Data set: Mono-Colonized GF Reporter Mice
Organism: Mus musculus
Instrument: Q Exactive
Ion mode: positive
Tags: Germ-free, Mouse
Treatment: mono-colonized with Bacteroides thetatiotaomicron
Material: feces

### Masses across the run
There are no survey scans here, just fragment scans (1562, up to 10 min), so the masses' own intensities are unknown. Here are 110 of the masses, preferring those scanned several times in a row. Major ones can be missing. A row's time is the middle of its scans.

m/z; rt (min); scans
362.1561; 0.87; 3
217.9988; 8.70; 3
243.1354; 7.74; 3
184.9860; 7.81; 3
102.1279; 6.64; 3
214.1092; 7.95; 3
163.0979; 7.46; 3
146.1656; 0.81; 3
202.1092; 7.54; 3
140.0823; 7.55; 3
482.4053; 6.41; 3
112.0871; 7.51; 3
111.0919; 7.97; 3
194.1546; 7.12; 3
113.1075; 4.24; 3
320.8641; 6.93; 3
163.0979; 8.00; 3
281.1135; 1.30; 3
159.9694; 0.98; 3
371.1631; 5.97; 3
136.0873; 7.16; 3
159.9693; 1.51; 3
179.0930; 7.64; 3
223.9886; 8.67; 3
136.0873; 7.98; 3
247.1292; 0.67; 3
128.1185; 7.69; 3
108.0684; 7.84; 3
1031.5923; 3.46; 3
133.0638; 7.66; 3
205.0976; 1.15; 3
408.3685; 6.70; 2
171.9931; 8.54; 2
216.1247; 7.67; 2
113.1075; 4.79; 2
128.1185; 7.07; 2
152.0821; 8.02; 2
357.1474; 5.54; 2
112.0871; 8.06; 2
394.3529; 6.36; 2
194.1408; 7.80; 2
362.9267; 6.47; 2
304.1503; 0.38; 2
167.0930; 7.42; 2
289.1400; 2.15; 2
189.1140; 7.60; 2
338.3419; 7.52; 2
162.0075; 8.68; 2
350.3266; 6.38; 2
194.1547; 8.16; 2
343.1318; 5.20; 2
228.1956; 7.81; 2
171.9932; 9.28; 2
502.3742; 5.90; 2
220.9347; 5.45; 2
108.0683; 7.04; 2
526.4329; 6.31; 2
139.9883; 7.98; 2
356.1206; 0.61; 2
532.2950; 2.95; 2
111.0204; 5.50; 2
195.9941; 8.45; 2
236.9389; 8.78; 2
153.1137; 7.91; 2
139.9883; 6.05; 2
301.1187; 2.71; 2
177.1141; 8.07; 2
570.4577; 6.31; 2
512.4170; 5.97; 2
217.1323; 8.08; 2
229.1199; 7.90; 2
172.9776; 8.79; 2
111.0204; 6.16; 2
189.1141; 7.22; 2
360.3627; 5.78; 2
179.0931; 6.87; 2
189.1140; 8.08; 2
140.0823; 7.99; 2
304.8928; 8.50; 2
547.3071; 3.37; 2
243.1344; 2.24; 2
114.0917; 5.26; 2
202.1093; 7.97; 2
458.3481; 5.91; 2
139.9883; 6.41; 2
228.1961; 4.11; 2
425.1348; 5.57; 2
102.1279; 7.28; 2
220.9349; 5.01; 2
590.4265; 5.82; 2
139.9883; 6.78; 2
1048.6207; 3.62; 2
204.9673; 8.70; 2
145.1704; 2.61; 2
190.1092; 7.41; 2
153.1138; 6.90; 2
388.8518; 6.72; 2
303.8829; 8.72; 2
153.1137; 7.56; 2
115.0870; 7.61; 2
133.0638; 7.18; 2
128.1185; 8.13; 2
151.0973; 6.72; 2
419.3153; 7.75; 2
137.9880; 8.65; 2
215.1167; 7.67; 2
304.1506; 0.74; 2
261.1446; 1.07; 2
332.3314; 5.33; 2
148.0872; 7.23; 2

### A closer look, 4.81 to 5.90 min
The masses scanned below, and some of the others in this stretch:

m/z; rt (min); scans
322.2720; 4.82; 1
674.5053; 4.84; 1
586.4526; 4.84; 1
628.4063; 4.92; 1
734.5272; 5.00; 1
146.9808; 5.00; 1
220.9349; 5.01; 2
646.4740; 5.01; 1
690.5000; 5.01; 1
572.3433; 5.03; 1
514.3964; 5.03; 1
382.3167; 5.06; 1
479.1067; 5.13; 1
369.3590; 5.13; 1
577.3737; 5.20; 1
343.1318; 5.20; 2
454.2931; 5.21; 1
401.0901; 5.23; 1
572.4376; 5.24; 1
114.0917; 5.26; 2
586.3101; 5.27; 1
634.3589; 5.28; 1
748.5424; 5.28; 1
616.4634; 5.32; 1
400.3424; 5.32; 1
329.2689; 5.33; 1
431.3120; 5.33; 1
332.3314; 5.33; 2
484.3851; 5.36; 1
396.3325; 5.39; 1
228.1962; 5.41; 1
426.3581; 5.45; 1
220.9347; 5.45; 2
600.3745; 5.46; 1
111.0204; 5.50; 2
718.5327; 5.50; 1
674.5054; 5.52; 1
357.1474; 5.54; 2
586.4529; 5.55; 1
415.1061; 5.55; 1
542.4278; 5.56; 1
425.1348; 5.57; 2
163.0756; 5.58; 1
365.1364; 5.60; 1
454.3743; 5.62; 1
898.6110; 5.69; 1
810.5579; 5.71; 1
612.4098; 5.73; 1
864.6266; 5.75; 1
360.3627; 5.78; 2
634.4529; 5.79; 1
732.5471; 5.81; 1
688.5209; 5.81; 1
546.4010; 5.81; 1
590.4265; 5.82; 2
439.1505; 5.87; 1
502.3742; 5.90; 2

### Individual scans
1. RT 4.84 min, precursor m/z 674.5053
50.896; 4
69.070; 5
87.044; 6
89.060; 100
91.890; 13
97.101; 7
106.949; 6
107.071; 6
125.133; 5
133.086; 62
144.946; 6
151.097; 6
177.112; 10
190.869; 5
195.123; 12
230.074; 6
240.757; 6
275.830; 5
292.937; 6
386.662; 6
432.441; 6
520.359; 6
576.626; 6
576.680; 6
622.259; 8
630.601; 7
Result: Ion formula probably C33H72NO12+. (p = 0.64). Class: Organooxygen compounds.
Peak formulas, by exact mass: 69.070 = C5H9+; 87.044 = C4H7O2+; 89.060 = C4H9O2+; 97.101 = C7H13+; 107.071 = C4H11O3+; 125.133 = C9H17+; 133.086 = C6H13O3+; 151.097 = C6H15O4+; 177.112 = C8H17O4+; 195.123 = C8H19O5+

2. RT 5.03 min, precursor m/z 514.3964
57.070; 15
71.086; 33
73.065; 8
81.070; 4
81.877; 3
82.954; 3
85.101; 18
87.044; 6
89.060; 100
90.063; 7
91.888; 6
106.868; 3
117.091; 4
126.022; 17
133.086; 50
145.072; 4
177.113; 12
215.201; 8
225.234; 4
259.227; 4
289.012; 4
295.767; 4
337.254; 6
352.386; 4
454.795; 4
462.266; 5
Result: Ion C25H56NO9+, likely [M+NH4]+ of C25H52O9; structure open. (p = 0.93).
Peak formulas, by exact mass: 57.070 = C4H9+; 71.086 = C5H11+; 73.065 = C4H9O+; 85.101 = C6H13+; 87.044 = C4H7O2+; 89.060 = C4H9O2+; 117.091 = C6H13O2+; 133.086 = C6H13O3+; 177.113 = C8H17O4+; 215.201 = C13H27O2+; 259.227 = C15H31O3+
Candidates for C25H52O9 [M+NH4]+, with the chance of each: 0.46 CCCCCCCCCOCCOCCOCCOCCOCCOCCOCCOCCO; 0.03 CC(C)CCCCCCOCCOCCOCCOCCOCCOCCOCCOCCO (in silico); 0.51 other

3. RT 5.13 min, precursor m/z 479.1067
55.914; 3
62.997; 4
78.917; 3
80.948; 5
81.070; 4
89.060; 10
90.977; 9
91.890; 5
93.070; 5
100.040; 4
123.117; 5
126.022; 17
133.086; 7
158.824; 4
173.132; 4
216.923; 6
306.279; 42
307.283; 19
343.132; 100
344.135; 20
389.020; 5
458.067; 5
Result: By mass alone: 133.086 C6H13O3+, 123.117 C9H15+, 89.060 C4H9O2+.

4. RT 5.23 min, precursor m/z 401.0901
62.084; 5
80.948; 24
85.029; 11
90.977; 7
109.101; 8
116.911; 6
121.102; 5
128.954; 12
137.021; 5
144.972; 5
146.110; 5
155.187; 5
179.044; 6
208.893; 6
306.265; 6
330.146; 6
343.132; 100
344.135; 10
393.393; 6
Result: By mass alone: 121.102 C9H13+, 109.101 C8H13+, 85.029 C4H5O2+.

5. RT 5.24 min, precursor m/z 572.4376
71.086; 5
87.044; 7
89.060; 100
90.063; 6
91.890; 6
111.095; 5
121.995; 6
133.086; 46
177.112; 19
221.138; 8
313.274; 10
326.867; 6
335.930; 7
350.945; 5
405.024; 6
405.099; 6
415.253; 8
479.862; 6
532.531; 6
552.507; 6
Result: Ion C28H62NO10+, likely [M+NH4]+ of C28H58O10; structure open. (p = 0.94). Class: Organooxygen compounds.
Peak formulas, by exact mass: 71.086 = C5H11+; 87.044 = C4H7O2+; 89.060 = C4H9O2+; 133.086 = C6H13O3+; 177.112 = C8H17O4+; 221.138 = C10H21O5+; 313.274 = C19H37O3+
Candidates for C28H58O10 [M+NH4]+, with the chance of each: 0.13 CCCCCCCCCCOCCOCCOCCOCCOCCOCCOCCOCCOCCO; 0.05 CCCCCCC(CCC)OCCOCCOCCOCCOCCOCCOCCOCCOCCO; 0.04 CCCCCCCCC(C)OCCOCCOCCOCCOCCOCCOCCOCCOCCO (in silico); 0.78 other

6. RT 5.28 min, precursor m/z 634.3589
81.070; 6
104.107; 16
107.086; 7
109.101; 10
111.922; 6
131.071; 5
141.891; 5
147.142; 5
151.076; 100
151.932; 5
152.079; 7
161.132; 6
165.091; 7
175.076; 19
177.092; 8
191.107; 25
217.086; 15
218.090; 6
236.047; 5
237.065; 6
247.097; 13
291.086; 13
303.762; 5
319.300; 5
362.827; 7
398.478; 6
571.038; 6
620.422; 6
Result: Ion C34H52NO10+, likely [M+NH4]+ of C34H48O10; structure open. (p = 0.92).
Peak formulas, by exact mass: 81.070 = C6H9+; 107.086 = C8H11+; 109.101 = C8H13+; 131.071 = C6H11O3+; 151.076 = C9H11O2+; 161.132 = C12H17+; 165.091 = C10H13O2+; 175.076 = C11H11O2+; 177.092 = C11H13O2+; 191.107 = C12H15O2+; 217.086 = C13H13O3+; 247.097 = C14H15O4+; 291.086 = C15H15O6+; 319.300 = C22H39O+

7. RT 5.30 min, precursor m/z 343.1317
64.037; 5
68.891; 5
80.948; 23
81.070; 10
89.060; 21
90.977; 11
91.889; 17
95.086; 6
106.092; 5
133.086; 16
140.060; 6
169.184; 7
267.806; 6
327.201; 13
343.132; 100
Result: By mass alone: 133.086 C6H13O3+, 95.086 C7H11+, 89.060 C4H9O2+, 81.070 C6H9+.

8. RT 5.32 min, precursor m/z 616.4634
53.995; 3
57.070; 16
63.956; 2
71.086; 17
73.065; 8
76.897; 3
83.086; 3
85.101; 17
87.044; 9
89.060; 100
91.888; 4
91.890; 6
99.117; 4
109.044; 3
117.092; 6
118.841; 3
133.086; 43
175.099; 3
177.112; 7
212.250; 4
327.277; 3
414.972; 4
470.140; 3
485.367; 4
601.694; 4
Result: Ion C30H66NO11+, likely [M+NH4]+ of C30H62O11; structure open. (p = 0.96). Class: Organooxygen compounds.
Peak formulas, by exact mass: 57.070 = C4H9+; 71.086 = C5H11+; 73.065 = C4H9O+; 85.101 = C6H13+; 87.044 = C4H7O2+; 89.060 = C4H9O2+; 117.092 = C6H13O2+; 133.086 = C6H13O3+; 177.112 = C8H17O4+
Candidates for C30H62O11 [M+NH4]+, with the chance of each: 0.46 CCCCCCCCCCOCCOCCOCCOCCOCCOCCOCCOCCOCCOCCO; 0.54 other

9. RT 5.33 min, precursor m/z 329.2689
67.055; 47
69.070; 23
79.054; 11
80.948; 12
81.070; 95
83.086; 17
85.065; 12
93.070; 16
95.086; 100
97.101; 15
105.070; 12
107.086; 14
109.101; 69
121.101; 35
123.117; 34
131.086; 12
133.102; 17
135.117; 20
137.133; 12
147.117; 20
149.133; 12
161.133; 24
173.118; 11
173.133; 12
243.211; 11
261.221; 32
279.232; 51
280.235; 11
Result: Level 3: related to FA 18:1;O2, with +CH2 (+14.0157 Da). That gives C19H36O4 ([M+H]+). The scaffold is a hypothesis.
Peak formulas, by exact mass: 67.055 = C5H7+; 69.070 = C5H9+; 79.054 = C6H7+; 81.070 = C6H9+; 83.086 = C6H11+; 85.065 = C5H9O+; 93.070 = C7H9+; 95.086 = C7H11+; 97.101 = C7H13+; 105.070 = C8H9+; 107.086 = C8H11+; 109.101 = C8H13+; 121.101 = C9H13+; 123.117 = C9H15+; 131.086 = C10H11+; 133.102 = C10H13+; 135.117 = C10H15+; 137.133 = C10H17+; 147.117 = C11H15+; 149.133 = C11H17+; 161.133 = C12H17+; 173.133 = C13H17+; 261.221 = C18H29O+; 279.232 = C18H31O2+

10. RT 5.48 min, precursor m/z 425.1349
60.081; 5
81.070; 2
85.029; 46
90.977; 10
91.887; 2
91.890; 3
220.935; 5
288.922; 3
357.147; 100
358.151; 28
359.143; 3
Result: By mass alone: 85.029 C4H5O2+, 60.081 C3H10N+.

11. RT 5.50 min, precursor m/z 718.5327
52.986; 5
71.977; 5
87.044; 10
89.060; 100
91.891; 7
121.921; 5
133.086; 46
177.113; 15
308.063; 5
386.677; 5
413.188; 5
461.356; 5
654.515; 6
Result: [M+NH4]+ of C35H72O13; a weak lead is CCCCCCCCCCCOCCOCCOCCOCCOCCOCCOCCOCCOCCOCCOCCOCCO or something close to it. (p = 0.63).
Peak formulas, by exact mass: 87.044 = C4H7O2+; 89.060 = C4H9O2+; 133.086 = C6H13O3+; 177.113 = C8H17O4+; 654.515 = C34H72NO10+ loss of CH2O2 + H2O

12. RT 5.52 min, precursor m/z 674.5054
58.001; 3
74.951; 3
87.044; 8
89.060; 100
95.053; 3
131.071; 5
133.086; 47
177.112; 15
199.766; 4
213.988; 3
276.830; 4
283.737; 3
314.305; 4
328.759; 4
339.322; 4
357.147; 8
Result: Ion C33H72NO12+, likely [M+NH4]+ of C33H68O12; structure open. (p = 0.91).
Peak formulas, by exact mass: 87.044 = C4H7O2+; 89.060 = C4H9O2+; 131.071 = C6H11O3+; 133.086 = C6H13O3+; 177.112 = C8H17O4+
Candidates for C33H68O12 [M+NH4]+, with the chance of each: 0.26 CCCCCCCCCCCOCCOCCOCCOCCOCCOCCOCCOCCOCCOCCOCCO; 0.04 CCCCCCCCCC(C)OCCOCCOCCOCCOCCOCCOCCOCCOCCOCCOCCO (in silico); 0.70 other

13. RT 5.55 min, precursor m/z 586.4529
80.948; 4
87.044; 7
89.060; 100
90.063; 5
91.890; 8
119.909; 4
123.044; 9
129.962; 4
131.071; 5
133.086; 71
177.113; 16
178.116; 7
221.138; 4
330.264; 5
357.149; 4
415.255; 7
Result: Ion C29H64NO10+, likely [M+NH4]+ of C29H60O10; structure open. (p = 0.94).
Peak formulas, by exact mass: 87.044 = C4H7O2+; 89.060 = C4H9O2+; 123.044 = C7H7O2+; 131.071 = C6H11O3+; 133.086 = C6H13O3+; 177.113 = C8H17O4+; 221.138 = C10H21O5+; 415.255 = C18H39O10+
Candidates for C29H60O10 [M+NH4]+, with the chance of each: 0.17 CCCCCCCCCCCOCCOCCOCCOCCOCCOCCOCCOCCOCCO; 0.05 CCCCCCCCCC(C)OCCOCCOCCOCCOCCOCCOCCOCCOCCO (in silico); 0.78 other

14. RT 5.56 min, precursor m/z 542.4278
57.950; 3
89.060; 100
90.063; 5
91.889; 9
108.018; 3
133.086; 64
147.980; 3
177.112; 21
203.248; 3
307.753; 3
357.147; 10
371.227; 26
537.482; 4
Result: Ion C27H60NO9+, likely [M+NH4]+ of C27H56O9; structure open. (p = 0.97).
Peak formulas, by exact mass: 89.060 = C4H9O2+; 133.086 = C6H13O3+; 177.112 = C8H17O4+
Candidates for C27H56O9 [M+NH4]+, with the chance of each: 0.18 CCCCCCCCCCCOCCOCCOCCOCCOCCOCCOCCOCCO; 0.10 CCCCCCCCCC(C)OCCOCCOCCOCCOCCOCCOCCOCCO (in silico); 0.04 CCCCCCCCC(CC)OCCOCCOCCOCCOCCOCCOCCOCCO (in silico); 0.68 other

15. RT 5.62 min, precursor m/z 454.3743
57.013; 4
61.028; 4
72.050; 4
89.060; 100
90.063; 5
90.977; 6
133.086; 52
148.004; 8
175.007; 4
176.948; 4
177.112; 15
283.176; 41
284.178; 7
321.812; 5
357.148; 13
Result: Ion C23H52NO7+, likely [M+NH4]+ of C23H48O7; structure open. (p = 0.95).
Peak formulas, by exact mass: 89.060 = C4H9O2+; 133.086 = C6H13O3+; 177.112 = C8H17O4+; 283.176 = C12H27O7+
Candidates for C23H48O7 [M+NH4]+, with the chance of each: 0.13 CCCCCCCCCCCOCCOCCOCCOCCOCCOCCO; 0.11 CCCCCCCCCC(C)OCCOCCOCCOCCOCCOCCO (in silico); 0.03 CCCCCCC(CCCC)OCCOCCOCCOCCOCCOCCO; 0.03 CCCCCCCCC(CC)OCCOCCOCCOCCOCCOCCO (in silico); 0.70 other

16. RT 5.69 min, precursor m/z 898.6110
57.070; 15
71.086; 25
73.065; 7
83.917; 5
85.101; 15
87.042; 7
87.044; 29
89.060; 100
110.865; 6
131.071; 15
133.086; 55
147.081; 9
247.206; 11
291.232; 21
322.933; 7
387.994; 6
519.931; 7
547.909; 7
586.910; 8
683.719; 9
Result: [M+NH4]+ of C45H84O16; a weak lead is CCCCCCCCCc1ccc(OCCOCCOCCOCCOCCOCCOCCOCCOCCOCCOCCOCCOCCOCCOCCO)cc1 or something close to it. (p = 0.52). Class: Phenol ethers.
Peak formulas, by exact mass: 57.070 = C4H9+; 71.086 = C5H11+; 73.065 = C4H9O+; 85.101 = C6H13+; 87.044 = C4H7O2+; 89.060 = C4H9O2+; 131.071 = C6H11O3+; 133.086 = C6H13O3+; 147.081 = C10H11O+; 247.206 = C17H27O+; 291.232 = C19H31O2+
Candidates for C45H84O16 [M+NH4]+, with the chance of each: 0.38 CCCCCCCCCc1ccc(OCCOCCOCCOCCOCCOCCOCCOCCOCCOCCOCCOCCOCCOCCOCCO)cc1; 0.06 CCCCCCCCCc1ccccc1OCCOCCOCCOCCOCCOCCOCCOCCOCCOCCOCCOCCOCCOCCOCCO; 0.04 CCC(C)CCC(CC)c1ccc(OCCOCCOCCOCCOCCOCCOCCOCCOCCOCCOCCOCCOCCOCCOCCO)cc1; 0.04 CCCCCCC(C)(C)c1ccc(OCCOCCOCCOCCOCCOCCOCCOCCOCCOCCOCCOCCOCCOCCOCCO)cc1; 0.03 CCCCCC(C)(CC)c1ccc(OCCOCCOCCOCCOCCOCCOCCOCCOCCOCCOCCOCCOCCOCCOCCO)cc1; 0.45 other

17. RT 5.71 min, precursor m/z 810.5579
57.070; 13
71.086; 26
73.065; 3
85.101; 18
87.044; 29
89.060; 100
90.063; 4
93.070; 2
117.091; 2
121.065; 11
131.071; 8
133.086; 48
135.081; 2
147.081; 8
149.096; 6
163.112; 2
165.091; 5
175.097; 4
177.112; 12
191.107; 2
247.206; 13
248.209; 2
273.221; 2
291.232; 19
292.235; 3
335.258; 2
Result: [M+NH4]+ of C41H76O14; a weak lead is CCCCCCCCCc1ccc(OCCOCCOCCOCCOCCOCCOCCOCCOCCOCCOCCOCCOCCO)cc1 or something close to it. (p = 0.52).
Peak formulas, by exact mass: 57.070 = C4H9+; 71.086 = C5H11+; 85.101 = C6H13+; 87.044 = C4H7O2+; 89.060 = C4H9O2+; 121.065 = C8H9O+; 131.071 = C6H11O3+; 133.086 = C6H13O3+; 147.081 = C10H11O+; 149.096 = C10H13O+; 165.091 = C10H13O2+; 175.097 = C8H15O4+; 177.112 = C8H17O4+; 247.206 = C17H27O+; 291.232 = C19H31O2+
Candidates for C41H76O14 [M+NH4]+, with the chance of each: 0.23 CCCCCCCCCc1ccc(OCCOCCOCCOCCOCCOCCOCCOCCOCCOCCOCCOCCOCCO)cc1; 0.05 CCCCCCC(C)(C)c1ccc(OCCOCCOCCOCCOCCOCCOCCOCCOCCOCCOCCOCCOCCO)cc1; 0.05 CCC(C)CCC(CC)c1ccc(OCCOCCOCCOCCOCCOCCOCCOCCOCCOCCOCCOCCOCCO)cc1; 0.03 CCCCCC(C)(CC)c1ccc(OCCOCCOCCOCCOCCOCCOCCOCCOCCOCCOCCOCCOCCO)cc1; 0.64 other

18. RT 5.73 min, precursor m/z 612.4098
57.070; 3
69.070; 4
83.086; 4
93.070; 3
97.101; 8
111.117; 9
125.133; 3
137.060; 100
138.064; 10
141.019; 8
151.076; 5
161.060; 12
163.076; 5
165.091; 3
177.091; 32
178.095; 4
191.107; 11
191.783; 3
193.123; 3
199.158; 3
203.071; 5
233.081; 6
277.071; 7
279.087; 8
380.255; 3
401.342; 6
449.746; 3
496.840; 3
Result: Ion formula C31H59NNaO9+; adduct and structure open. This ion alone may not settle the call. (p = 0.98).
Peak formulas, by exact mass: 69.070 = C5H9+; 97.101 = C7H13+; 111.117 = C8H15+; 137.060 = C8H9O2+; 141.019 = C6H5O4+; 151.076 = C9H11O2+; 161.060 = C10H9O2+; 163.076 = C10H11O2+; 177.091 = C11H13O2+; 191.107 = C12H15O2+; 203.071 = C12H11O3+; 233.081 = C13H13O4+; 279.087 = C14H15O6+

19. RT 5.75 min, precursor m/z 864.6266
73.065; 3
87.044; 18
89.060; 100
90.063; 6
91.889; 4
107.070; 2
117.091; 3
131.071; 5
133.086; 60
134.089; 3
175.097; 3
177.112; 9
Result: Ion C42H90NO16+, likely [M+NH4]+ of C42H86O16; structure open. (p = 0.89).
Peak formulas, by exact mass: 87.044 = C4H7O2+; 89.060 = C4H9O2+; 131.071 = C6H11O3+; 133.086 = C6H13O3+; 177.112 = C8H17O4+

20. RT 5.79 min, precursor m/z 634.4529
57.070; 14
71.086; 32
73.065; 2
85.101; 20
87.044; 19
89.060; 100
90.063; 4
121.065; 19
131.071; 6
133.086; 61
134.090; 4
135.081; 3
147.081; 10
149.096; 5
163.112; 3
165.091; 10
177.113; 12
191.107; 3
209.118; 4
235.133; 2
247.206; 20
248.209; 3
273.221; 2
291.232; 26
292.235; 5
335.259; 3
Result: [M+NH4]+, C33H60O10, CCCCCCCCCc1ccc(OCCOCCOCCOCCOCCOCCOCCOCCOCCO)cc1, Nonoxynol-9 [level 2].
Peak formulas, by exact mass: 57.070 = C4H9+ (piece *CCCC); 71.086 = C5H11+ (piece *CCCCC); 85.101 = C6H13+ (piece *CCCCCC); 87.044 = C4H7O2+; 89.060 = C4H9O2+ (piece *CCOCCO); 121.065 = C8H9O+; 131.071 = C6H11O3+; 133.086 = C6H13O3+ (piece *CCOCCOCCO); 135.081 = C9H11O+; 147.081 = C10H11O+; 149.096 = C10H13O+; 163.112 = C11H15O+; 165.091 = C10H13O2+; 177.113 = C8H17O4+ (piece *CCOCCOCCOCCO); 191.107 = C12H15O2+; 209.118 = C12H17O3+; 247.206 = C17H27O+ (piece *CCOc1ccc(CCCCCCCCC)cc1); 273.221 = C19H29O+; 291.232 = C19H31O2+ (piece *CCOCCOc1ccc(CCCCCCCCC)cc1); 335.259 = C21H35O3+ (piece *CCOCCOCCOc1ccc(CCCCCCCCC)cc1)

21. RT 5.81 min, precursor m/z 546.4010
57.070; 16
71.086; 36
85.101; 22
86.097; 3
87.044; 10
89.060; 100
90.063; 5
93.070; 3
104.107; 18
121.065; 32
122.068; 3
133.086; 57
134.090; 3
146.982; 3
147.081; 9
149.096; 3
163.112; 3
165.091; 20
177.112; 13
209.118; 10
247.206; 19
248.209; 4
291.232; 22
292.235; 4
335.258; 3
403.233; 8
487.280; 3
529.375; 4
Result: Ion formula C29H56NO8+; adduct and structure open. (p = 1.00). Class: Benzene and substituted derivatives.
Peak formulas, by exact mass: 57.070 = C4H9+; 71.086 = C5H11+; 85.101 = C6H13+; 87.044 = C4H7O2+; 121.065 = C8H9O+; 147.081 = C10H11O+; 165.091 = C10H13O2+; 209.118 = C12H17O3+; 247.206 = C17H27O+; 291.232 = C19H31O2+; 403.233 = C20H35O8+; 529.375 = C29H53O8+ loss of NH3

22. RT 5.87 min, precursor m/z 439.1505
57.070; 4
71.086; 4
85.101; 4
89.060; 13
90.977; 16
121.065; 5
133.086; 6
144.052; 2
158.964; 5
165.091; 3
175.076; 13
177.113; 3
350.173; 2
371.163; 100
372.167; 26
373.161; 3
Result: By mass alone: 133.086 C6H13O3+, 89.060 C4H9O2+.

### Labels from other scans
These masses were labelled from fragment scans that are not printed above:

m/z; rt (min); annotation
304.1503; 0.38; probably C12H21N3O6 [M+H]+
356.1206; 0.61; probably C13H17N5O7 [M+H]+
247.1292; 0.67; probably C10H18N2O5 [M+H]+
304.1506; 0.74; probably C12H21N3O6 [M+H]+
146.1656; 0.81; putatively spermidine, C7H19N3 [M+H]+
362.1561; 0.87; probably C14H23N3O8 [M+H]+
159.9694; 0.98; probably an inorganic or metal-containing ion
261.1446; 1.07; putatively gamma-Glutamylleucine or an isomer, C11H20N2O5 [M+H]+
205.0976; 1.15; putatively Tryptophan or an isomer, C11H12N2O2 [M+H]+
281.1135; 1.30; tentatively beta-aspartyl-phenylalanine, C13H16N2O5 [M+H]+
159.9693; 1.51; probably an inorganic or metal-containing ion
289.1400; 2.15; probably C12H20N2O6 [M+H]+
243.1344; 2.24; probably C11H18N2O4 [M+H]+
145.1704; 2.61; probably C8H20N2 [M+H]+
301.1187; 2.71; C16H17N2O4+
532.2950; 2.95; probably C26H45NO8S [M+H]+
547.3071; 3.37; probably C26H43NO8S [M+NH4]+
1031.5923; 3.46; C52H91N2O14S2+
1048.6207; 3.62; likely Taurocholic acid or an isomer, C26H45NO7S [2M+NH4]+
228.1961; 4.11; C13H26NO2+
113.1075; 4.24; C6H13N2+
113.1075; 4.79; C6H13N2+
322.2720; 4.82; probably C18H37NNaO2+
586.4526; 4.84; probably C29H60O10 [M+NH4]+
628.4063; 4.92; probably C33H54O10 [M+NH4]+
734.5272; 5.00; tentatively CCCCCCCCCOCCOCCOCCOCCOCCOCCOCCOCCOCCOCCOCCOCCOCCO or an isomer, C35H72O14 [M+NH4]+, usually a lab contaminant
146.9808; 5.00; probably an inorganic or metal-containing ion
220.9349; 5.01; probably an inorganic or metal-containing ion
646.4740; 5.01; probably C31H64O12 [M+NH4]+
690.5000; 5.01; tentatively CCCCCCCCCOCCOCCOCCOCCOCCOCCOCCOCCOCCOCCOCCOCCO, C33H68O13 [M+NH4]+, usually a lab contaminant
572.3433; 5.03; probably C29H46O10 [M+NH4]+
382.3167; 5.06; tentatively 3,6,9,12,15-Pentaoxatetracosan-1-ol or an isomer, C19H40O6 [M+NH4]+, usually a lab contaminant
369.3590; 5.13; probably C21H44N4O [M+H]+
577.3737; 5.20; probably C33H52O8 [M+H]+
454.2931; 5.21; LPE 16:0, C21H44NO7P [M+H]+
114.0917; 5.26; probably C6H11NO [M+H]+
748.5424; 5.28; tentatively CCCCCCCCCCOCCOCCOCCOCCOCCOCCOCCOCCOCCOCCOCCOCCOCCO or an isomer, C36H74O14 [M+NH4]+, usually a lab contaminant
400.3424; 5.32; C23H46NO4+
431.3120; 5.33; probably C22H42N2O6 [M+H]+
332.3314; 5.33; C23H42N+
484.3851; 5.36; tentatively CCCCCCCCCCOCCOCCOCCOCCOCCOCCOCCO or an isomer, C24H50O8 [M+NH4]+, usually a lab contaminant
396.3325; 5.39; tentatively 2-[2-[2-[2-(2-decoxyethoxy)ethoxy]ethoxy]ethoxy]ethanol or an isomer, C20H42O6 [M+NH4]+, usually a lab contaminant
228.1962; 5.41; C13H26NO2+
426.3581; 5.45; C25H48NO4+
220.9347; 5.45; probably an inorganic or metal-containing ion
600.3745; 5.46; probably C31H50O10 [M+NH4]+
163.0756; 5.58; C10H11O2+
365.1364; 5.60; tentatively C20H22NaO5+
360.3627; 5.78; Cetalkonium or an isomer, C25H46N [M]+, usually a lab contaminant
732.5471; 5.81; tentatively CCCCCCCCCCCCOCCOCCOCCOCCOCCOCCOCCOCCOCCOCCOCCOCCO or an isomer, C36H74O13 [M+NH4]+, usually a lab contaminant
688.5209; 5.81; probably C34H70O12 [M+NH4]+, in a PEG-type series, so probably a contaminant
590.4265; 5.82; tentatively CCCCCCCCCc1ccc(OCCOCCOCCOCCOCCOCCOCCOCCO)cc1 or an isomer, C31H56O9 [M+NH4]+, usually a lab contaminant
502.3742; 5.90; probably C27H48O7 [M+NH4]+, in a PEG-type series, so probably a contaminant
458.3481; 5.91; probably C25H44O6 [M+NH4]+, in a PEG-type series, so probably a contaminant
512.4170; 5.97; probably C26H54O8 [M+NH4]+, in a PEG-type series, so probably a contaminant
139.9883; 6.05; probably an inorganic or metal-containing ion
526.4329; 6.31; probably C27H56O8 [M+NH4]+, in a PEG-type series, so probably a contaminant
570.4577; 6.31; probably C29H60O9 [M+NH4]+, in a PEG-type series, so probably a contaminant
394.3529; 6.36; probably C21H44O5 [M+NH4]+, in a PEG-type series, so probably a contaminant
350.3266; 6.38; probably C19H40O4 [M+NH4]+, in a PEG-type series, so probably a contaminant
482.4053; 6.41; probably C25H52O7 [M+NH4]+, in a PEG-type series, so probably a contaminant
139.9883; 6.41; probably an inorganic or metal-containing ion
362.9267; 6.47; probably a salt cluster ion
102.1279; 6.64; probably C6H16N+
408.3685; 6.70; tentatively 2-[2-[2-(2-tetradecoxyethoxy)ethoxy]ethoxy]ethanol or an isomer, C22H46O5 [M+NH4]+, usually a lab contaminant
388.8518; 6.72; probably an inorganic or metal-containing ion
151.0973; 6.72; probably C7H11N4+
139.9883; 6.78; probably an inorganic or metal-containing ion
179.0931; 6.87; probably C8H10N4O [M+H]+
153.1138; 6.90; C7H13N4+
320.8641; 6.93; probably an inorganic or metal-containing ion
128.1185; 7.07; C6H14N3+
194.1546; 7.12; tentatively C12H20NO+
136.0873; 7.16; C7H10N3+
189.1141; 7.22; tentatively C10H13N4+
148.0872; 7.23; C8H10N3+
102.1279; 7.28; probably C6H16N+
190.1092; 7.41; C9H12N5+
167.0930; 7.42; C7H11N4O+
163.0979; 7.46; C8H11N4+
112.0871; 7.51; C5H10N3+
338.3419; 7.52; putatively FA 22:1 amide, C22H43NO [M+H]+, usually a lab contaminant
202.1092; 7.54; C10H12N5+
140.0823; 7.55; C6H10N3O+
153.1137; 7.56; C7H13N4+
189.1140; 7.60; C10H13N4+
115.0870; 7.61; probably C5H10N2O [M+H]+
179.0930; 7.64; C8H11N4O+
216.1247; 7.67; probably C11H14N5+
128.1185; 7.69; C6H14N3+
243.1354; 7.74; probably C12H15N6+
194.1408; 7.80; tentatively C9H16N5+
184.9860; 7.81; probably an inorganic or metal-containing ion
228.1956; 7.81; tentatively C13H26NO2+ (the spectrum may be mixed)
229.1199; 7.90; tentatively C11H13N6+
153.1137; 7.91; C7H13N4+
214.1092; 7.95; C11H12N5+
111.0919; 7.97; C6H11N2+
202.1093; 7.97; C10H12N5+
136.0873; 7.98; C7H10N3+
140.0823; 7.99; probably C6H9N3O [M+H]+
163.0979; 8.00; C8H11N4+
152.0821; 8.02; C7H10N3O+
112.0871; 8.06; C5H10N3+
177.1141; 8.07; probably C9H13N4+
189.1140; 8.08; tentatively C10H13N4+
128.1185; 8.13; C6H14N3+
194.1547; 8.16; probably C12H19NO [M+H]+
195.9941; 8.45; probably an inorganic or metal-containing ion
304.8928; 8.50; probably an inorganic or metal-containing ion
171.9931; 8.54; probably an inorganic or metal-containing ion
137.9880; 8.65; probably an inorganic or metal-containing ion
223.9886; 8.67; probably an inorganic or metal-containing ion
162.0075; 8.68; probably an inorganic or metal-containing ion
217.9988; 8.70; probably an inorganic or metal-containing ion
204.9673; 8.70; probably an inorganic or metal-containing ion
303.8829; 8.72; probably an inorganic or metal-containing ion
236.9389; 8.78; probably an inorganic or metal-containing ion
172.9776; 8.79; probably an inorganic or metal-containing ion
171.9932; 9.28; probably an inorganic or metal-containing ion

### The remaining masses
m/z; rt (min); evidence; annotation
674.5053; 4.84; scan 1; tentatively C33H72NO12+
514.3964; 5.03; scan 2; probably C25H52O9 [M+NH4]+, in a PEG-type series, so probably a contaminant
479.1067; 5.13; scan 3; unknown
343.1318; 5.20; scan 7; unknown
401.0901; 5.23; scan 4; unknown
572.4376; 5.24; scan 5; probably C28H58O10 [M+NH4]+
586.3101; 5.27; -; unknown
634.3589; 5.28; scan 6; probably C34H48O10 [M+NH4]+
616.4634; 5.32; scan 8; probably C30H62O11 [M+NH4]+
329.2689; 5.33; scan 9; probably C19H36O4 [M+H]+
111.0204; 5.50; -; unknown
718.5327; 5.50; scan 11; tentatively CCCCCCCCCCCOCCOCCOCCOCCOCCOCCOCCOCCOCCOCCOCCOCCO or an isomer, C35H72O13 [M+NH4]+, usually a lab contaminant
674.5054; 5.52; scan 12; probably C33H68O12 [M+NH4]+, in a PEG-type series, so probably a contaminant
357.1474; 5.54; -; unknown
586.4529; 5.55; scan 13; probably C29H60O10 [M+NH4]+, in a PEG-type series, so probably a contaminant
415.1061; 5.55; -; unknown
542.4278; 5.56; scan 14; probably C27H56O9 [M+NH4]+, in a PEG-type series, so probably a contaminant
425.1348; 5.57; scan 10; unknown
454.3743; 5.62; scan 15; probably C23H48O7 [M+NH4]+
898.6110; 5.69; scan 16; tentatively CCCCCCCCCc1ccc(OCCOCCOCCOCCOCCOCCOCCOCCOCCOCCOCCOCCOCCOCCOCCO)cc1 or an isomer, C45H84O16 [M+NH4]+, usually a lab contaminant
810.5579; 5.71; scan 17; tentatively CCCCCCCCCc1ccc(OCCOCCOCCOCCOCCOCCOCCOCCOCCOCCOCCOCCOCCO)cc1 or an isomer, C41H76O14 [M+NH4]+, usually a lab contaminant
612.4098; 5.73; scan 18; probably C31H59NNaO9+
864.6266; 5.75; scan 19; probably C42H86O16 [M+NH4]+, in a PEG-type series, so probably a contaminant
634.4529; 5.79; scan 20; putatively Nonoxynol-9, C33H60O10 [M+NH4]+, usually a lab contaminant
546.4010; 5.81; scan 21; C29H56NO8+, in a PEG-type series, so probably a contaminant
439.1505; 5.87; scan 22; unknown
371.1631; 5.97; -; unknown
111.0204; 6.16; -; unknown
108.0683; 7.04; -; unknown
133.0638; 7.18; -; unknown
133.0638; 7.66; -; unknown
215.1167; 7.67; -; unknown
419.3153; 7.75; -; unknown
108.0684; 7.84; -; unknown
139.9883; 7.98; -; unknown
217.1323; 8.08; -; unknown